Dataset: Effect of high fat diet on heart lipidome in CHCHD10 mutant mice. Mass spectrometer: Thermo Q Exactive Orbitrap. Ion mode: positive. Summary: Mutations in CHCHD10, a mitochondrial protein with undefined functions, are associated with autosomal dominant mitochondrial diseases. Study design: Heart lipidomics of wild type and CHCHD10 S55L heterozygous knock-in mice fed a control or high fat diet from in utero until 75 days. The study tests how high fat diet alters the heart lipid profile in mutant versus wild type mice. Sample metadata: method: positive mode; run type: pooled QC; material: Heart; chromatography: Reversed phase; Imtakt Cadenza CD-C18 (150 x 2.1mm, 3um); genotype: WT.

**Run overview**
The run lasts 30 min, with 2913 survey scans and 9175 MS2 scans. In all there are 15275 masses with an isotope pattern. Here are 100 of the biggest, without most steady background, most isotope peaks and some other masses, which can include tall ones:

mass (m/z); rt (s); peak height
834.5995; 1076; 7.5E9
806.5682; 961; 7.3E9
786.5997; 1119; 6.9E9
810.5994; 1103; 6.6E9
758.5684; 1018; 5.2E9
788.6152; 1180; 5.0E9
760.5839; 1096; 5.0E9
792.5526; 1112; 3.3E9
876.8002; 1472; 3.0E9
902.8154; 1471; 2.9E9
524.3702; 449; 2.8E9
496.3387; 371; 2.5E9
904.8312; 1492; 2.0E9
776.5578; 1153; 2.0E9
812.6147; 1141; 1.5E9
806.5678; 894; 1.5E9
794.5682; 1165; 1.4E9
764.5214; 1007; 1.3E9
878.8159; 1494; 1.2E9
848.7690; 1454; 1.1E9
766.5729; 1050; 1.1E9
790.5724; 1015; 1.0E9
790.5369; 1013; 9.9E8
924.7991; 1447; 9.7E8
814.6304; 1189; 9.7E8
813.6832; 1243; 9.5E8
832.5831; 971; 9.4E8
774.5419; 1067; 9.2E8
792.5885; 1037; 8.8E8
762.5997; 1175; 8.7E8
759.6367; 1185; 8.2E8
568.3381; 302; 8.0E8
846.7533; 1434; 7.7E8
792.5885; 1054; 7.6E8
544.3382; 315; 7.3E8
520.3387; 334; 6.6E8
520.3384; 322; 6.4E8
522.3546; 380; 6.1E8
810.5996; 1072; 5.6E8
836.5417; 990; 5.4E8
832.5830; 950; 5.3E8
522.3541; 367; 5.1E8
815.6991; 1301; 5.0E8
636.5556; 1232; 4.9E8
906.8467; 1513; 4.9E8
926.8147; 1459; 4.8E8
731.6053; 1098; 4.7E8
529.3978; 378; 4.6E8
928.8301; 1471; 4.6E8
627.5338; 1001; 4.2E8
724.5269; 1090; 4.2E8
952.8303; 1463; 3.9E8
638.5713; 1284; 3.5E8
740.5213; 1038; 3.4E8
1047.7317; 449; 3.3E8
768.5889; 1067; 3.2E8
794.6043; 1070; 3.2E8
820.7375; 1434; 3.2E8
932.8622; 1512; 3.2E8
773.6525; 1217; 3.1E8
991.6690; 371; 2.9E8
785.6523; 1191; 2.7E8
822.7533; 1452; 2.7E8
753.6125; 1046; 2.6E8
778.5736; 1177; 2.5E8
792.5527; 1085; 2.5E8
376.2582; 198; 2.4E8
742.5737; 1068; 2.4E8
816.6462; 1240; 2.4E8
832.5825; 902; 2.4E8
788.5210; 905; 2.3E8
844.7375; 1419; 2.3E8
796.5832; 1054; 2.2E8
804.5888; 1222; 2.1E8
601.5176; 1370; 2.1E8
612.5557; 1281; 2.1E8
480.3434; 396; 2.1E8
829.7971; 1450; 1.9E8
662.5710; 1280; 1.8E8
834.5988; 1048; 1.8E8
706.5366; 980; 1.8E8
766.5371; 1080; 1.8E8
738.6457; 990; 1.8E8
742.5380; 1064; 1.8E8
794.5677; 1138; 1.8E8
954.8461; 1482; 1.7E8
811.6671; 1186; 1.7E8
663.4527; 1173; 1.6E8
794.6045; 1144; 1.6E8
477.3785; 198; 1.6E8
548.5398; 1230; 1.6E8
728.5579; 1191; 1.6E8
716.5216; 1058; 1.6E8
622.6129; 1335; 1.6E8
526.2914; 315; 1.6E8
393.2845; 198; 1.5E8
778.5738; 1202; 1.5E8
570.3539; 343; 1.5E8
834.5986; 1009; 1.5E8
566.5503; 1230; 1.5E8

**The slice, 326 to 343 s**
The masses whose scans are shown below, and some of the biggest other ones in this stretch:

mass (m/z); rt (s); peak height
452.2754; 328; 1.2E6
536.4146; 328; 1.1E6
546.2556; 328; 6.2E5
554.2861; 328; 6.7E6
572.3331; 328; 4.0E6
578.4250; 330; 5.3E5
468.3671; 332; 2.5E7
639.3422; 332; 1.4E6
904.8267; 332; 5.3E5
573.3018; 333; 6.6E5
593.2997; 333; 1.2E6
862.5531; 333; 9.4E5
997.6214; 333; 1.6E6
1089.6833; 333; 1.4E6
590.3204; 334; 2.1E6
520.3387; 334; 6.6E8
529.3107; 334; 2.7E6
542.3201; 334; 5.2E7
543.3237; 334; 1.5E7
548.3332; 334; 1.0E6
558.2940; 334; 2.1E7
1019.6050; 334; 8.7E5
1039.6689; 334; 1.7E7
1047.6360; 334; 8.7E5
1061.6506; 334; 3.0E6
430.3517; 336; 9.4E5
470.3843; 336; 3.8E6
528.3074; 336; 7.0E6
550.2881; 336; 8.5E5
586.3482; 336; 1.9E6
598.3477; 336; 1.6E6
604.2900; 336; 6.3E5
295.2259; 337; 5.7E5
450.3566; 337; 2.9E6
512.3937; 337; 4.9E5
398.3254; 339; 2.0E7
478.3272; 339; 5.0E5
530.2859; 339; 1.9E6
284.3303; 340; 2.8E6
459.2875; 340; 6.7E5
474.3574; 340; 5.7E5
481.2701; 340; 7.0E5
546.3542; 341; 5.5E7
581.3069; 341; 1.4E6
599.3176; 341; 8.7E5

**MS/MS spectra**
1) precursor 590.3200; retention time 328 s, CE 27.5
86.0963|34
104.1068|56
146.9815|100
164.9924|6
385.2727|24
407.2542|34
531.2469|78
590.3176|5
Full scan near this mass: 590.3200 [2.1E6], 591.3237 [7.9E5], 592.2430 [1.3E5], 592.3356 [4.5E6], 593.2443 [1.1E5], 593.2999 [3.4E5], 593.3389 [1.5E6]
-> A weak lead: LPC 22:6, C30H50NO7P, [M+Na]+. Confidence 0.62.
Peaks: m/z 590.3176 C30H50NNaO7P+ precursor; m/z 531.2469 C27H41NaO7P+ (C3H9N lost); m/z 164.9924 C2H7NaO5P+; m/z 146.9815 C2H5NaO4P+; m/z 104.1068 C5H14NO+; m/z 86.0963 C5H12N+

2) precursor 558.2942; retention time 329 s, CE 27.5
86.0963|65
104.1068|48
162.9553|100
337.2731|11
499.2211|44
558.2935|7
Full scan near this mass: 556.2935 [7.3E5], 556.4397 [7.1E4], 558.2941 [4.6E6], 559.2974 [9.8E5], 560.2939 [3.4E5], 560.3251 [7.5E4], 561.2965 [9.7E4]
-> Probably LPC 18:2, C26H50NO7P, as [M+K]+. Confidence 0.81.
Peaks: m/z 558.2935 C26H50KNO7P+ precursor; m/z 499.2211 C23H41KO7P+ (C3H9N lost); m/z 337.2731 C21H37O3+; m/z 162.9553 C2H5KO4P+; m/z 104.1068 C5H14NO+; m/z 86.0963 C5H12N+

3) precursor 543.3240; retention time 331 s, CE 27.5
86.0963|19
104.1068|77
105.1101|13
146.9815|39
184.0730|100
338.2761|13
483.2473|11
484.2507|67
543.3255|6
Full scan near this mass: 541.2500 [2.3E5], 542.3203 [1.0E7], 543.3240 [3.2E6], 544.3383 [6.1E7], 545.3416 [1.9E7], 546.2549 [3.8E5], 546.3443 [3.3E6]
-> Composition C26H50NNaO7P+; not identified further. Confidence 0.93. Likely class: Glycerophospholipids. What was isolated is the M+1 isotope of that ion.

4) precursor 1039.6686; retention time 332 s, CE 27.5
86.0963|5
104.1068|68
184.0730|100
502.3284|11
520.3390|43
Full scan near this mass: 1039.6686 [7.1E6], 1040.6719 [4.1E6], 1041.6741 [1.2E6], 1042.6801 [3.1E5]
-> Comes out with scan 2, and together they fit one molecule, C26H50NO7P, as [M+K]+ there and [2M+H]+ here. The ion is then C52H101N2O14P2+.
Peaks: m/z 502.3284 C26H49NO6P+; m/z 104.1068 C5H14NO+; m/z 86.0963 C5H12N+

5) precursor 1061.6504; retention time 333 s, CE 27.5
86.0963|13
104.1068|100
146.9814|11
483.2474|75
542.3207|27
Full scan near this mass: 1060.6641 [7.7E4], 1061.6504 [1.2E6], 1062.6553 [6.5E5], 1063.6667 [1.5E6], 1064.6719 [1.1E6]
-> Comes out with scan 2, and together they fit one molecule, C26H50NO7P, as [M+K]+ there and [2M+Na]+ here. The ion is then C52H100N2NaO14P2+.
Peaks: m/z 146.9814 C2H5NaO4P+; m/z 104.1068 C5H14NO+; m/z 86.0963 C5H12N+

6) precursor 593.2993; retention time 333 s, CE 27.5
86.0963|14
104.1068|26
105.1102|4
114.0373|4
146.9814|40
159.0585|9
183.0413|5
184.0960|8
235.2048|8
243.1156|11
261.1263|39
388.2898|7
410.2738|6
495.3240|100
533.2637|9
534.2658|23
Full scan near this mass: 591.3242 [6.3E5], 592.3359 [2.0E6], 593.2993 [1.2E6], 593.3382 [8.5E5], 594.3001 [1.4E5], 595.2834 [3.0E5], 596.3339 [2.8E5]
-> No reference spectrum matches. No formula scored well. Mass differences fit H3PO4 to 495.3240. By mass alone: 104.1068 C5H14NO+, 86.0963 C5H12N+. Often a marker: 104.1068 (choline); isomers are possible.

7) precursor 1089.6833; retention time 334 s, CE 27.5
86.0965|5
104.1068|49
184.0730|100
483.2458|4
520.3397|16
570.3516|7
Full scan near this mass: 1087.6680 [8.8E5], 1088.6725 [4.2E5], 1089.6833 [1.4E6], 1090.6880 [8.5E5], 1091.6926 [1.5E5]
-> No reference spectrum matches. No formula scored well. By mass alone: 104.1068 C5H14NO+, 86.0965 C5H12N+. Often a marker: 104.1068 (choline); isomers are possible.

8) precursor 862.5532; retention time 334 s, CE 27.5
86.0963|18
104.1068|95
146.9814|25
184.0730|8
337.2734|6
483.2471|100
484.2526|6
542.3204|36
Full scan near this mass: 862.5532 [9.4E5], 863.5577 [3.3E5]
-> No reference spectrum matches. No formula scored well. By mass alone: 104.1068 C5H14NO+, 86.0963 C5H12N+. Often a marker: 104.1068 (choline); isomers are possible.

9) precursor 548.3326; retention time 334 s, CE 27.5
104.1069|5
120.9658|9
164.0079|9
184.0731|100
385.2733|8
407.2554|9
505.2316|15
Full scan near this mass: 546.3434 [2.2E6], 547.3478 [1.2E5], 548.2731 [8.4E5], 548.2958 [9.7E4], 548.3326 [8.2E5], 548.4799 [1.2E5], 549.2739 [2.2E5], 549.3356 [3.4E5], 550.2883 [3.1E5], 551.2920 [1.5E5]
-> Best ion formula, uncertain: C27H51NO8P+. Confidence 0.82. The spectrum may be mixed.
Peaks: m/z 407.2554 C20H40O6P+ (C7H11NO2 lost); m/z 385.2733 C25H37O3+; m/z 104.1069 C5H14NO+

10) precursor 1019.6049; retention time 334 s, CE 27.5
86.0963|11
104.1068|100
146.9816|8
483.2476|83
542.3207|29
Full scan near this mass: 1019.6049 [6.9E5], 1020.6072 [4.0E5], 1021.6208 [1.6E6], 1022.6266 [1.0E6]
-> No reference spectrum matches. No formula scored well. By mass alone: 104.1068 C5H14NO+, 86.0963 C5H12N+. Often a marker: 104.1068 (choline); isomers are possible.

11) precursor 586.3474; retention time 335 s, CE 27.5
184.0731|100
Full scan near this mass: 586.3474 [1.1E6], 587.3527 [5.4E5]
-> Probably PC 22:4, C30H52NO8P, as [M+H]+. Confidence 0.86.

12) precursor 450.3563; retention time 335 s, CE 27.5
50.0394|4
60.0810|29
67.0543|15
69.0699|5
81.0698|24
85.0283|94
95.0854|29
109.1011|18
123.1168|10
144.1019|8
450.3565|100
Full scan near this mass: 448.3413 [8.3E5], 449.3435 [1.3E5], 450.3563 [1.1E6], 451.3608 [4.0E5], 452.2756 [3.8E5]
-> Level 3: CAR 20:3 | C27H47NO4 | [M+H]+. Double-bond position and branching are not determined.
Peaks: m/z 450.3565 C27H48NO4+ precursor; m/z 144.1019 C7H14NO2+; m/z 123.1168 C9H15+; m/z 109.1011 C8H13+; m/z 95.0854 C7H11+; m/z 85.0283 C4H5O2+; m/z 81.0698 C6H9+; m/z 69.0699 C5H9+; m/z 67.0543 C5H7+; m/z 60.0810 C3H10N+

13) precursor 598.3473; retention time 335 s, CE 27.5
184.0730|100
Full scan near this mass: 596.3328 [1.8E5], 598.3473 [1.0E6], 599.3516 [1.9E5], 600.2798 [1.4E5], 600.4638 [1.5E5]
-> Best ion formula, uncertain: C31H53NO8P+. Confidence 0.74. Likely class: Glycerophospholipids. A better scan would help confirm this.

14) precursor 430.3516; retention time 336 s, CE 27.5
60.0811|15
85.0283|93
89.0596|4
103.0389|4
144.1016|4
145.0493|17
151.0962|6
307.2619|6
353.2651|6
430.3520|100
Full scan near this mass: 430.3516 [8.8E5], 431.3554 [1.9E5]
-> Fragments are those of a acylcarnitine. Mass fits CAR 17:0;O, C24H47NO5, as [M+H]+. The places of the oxygens and of any double bond are not determined.
Peaks: m/z 430.3520 C24H48NO5+ precursor; m/z 151.0962 C6H15O4+; m/z 145.0493 C6H9O4+; m/z 144.1016 C7H14NO2+; m/z 103.0389 C4H7O3+; m/z 85.0283 C4H5O2+; m/z 60.0811 C3H10N+

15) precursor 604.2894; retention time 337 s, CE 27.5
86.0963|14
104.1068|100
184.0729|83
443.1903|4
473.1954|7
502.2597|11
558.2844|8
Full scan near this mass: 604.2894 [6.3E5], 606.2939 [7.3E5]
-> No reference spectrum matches. No formula scored well. By mass alone: 104.1068 C5H14NO+, 86.0963 C5H12N+. Often a marker: 104.1068 (choline); isomers are possible.

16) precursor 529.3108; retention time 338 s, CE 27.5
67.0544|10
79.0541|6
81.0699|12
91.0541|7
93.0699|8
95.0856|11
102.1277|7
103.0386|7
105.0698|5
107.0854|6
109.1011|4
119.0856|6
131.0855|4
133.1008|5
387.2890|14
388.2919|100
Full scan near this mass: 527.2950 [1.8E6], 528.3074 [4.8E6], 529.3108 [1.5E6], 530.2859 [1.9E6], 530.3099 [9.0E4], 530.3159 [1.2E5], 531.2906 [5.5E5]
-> Composition C27H47NO7P+; not identified further. What was isolated is the M+1 isotope of that ion.

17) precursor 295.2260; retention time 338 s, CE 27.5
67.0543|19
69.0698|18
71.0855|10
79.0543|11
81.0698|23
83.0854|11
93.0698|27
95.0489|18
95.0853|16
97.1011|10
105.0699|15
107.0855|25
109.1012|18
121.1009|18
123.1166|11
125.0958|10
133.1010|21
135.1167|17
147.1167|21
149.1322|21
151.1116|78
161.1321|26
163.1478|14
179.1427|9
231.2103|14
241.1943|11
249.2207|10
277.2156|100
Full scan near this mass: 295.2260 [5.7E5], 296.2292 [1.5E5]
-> C18H31O3+; most likely C18H30O3 as [M+H]+. No structure assigned. Confidence 0.88.
Peaks: m/z 277.2156 C18H29O2+ (H2O lost); m/z 249.2207 C17H29O+ (CH2O2 lost); m/z 241.1943 C18H25+ (3 H2O lost); m/z 231.2103 C17H27+ (CH2O2 + H2O lost); m/z 179.1427 C12H19O+ (C6H12O2 lost); m/z 163.1478 C12H19+ (C6H12O3 lost); m/z 161.1321 C12H17+ (C6H14O3 lost); m/z 151.1116 C10H15O+ (C8H16O2 lost); m/z 149.1322 C11H17+ (C7H14O3 lost); m/z 147.1167 C11H15+ (C7H16O3 lost); m/z 135.1167 C10H15+ (C8H16O3 lost); m/z 133.1010 C10H13+ (C8H18O3 lost); m/z 125.0958 C8H13O+ (C10H18O2 lost); m/z 123.1166 C9H15+ (C9H16O3 lost); m/z 121.1009 C9H13+ (C9H18O3 lost); m/z 109.1012 C8H13+ (C10H18O3 lost); m/z 107.0855 C8H11+ (C10H20O3 lost); m/z 105.0699 C8H9+ (C10H22O3 lost); m/z 97.1011 C7H13+ (C11H18O3 lost); m/z 95.0853 C7H11+; m/z 95.0489 C6H7O+; m/z 93.0698 C7H9+; m/z 83.0854 C6H11+; m/z 81.0698 C6H9+; m/z 79.0543 C6H7+; m/z 71.0855 C5H11+; m/z 69.0698 C5H9+; m/z 67.0543 C5H7+

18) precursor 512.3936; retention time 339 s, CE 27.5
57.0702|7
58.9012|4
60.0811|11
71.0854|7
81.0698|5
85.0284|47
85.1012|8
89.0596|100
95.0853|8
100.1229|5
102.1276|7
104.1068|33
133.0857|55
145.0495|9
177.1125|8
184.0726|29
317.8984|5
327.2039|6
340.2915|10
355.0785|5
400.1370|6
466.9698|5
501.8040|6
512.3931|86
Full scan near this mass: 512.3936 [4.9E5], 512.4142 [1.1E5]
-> Fragments are those of a acylcarnitine. Mass fits CAR 22:2;O2, C29H53NO6, as [M+H]+. The places of the oxygens and of any double bond are not determined.
Peaks: m/z 512.3931 C29H54NO6+ precursor; m/z 145.0495 C6H9O4+; m/z 104.1068 C5H14NO+; m/z 102.1276 C6H16N+; m/z 95.0853 C7H11+; m/z 85.1012 C6H13+; m/z 85.0284 C4H5O2+; m/z 81.0698 C6H9+; m/z 71.0854 C5H11+; m/z 60.0811 C3H10N+; m/z 57.0702 C4H9+

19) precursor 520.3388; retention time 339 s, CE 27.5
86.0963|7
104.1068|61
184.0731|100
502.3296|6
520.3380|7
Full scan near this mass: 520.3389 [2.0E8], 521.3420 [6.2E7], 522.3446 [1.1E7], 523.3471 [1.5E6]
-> Comes out with scan 2, and together they fit one molecule, C26H50NO7P, as [M+K]+ there and [M+H]+ here. lysophosphatidylcholine; LPC 18:2; C26H50NO7P; [M+H]+. Double-bond position and branching are not determined.
Peaks: m/z 520.3380 C26H51NO7P+ precursor; m/z 502.3296 C26H49NO6P+ (H2O lost); m/z 104.1068 C5H14NO+; m/z 86.0963 C5H12N+

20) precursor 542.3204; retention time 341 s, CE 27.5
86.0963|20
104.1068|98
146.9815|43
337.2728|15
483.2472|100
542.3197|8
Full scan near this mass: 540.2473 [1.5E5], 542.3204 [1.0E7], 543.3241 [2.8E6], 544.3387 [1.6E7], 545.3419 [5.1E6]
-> Elutes with scan 2, and the two masses fit one molecule, C26H50NO7P, as [M+K]+ there and [M+Na]+ here. That would make the ion C26H50NNaO7P+.
Peaks: m/z 542.3197 C26H50NNaO7P+ precursor; m/z 483.2472 C23H41NaO7P+ (C3H9N lost); m/z 337.2728 C21H37O3+; m/z 146.9815 C2H5NaO4P+; m/z 104.1068 C5H14NO+; m/z 86.0963 C5H12N+

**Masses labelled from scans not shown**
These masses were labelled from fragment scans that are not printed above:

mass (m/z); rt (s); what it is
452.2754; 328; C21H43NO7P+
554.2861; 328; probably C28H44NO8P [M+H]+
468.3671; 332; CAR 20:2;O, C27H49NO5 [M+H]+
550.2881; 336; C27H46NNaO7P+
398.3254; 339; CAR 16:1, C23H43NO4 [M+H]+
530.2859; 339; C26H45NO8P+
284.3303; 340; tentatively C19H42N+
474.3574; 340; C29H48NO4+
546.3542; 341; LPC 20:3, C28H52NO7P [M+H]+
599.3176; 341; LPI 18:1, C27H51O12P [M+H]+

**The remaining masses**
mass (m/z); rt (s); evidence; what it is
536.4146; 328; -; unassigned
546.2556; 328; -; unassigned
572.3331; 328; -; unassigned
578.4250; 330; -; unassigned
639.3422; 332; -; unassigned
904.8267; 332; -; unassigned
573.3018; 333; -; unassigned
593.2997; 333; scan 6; unassigned
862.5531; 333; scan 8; unassigned
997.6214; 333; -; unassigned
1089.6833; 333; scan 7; unassigned
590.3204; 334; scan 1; tentatively LPC 22:6, C30H50NO7P [M+Na]+
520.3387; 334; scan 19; LPC 18:2, C26H50NO7P [M+H]+
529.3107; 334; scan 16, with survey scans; probably an isotope peak of 528.3074
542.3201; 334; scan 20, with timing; probably [M+Na]+ of the molecule that gives 520.3387 (LPC 18:2)
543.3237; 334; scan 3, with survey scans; probably an isotope peak of 542.3201
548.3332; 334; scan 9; tentatively C27H51NO8P+ (the spectrum may be mixed)
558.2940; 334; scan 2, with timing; probably [M+K]+ of the molecule that gives 520.3387 (LPC 18:2)
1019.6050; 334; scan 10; unassigned
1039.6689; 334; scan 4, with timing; probably [2M+H]+ of the molecule that gives 520.3387 (LPC 18:2)
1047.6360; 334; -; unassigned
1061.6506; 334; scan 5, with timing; probably [2M+Na]+ of the molecule that gives 520.3387 (LPC 18:2)
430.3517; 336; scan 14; CAR 17:0;O, C24H47NO5 [M+H]+
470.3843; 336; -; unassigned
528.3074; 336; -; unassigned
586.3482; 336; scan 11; likely PC 22:4, C30H52NO8P [M+H]+
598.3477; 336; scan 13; tentatively C31H53NO8P+
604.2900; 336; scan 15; unassigned
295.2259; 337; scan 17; probably C18H30O3 [M+H]+
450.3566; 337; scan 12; CAR 20:3, C27H47NO4 [M+H]+
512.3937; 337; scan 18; CAR 22:2;O2, C29H53NO6 [M+H]+
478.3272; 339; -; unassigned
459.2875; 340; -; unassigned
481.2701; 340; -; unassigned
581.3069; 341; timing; probably [M+H-H2O]+ of the molecule that gives 599.3176 (LPI 18:1)

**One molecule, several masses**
- At 334 s, 5 masses probably come from one molecule, LPC 18:2 (C26H50NO7P): 520.3387 [M+H]+, 542.3201 [M+Na]+, 558.2940 [M+K]+, 1039.6689 [2M+H]+ and 1061.6506 [2M+Na]+.
- At 341 s, 2 masses probably come from one molecule, LPI 18:1 (C27H51O12P): 599.3176 [M+H]+ and 581.3069 [M+H-H2O]+.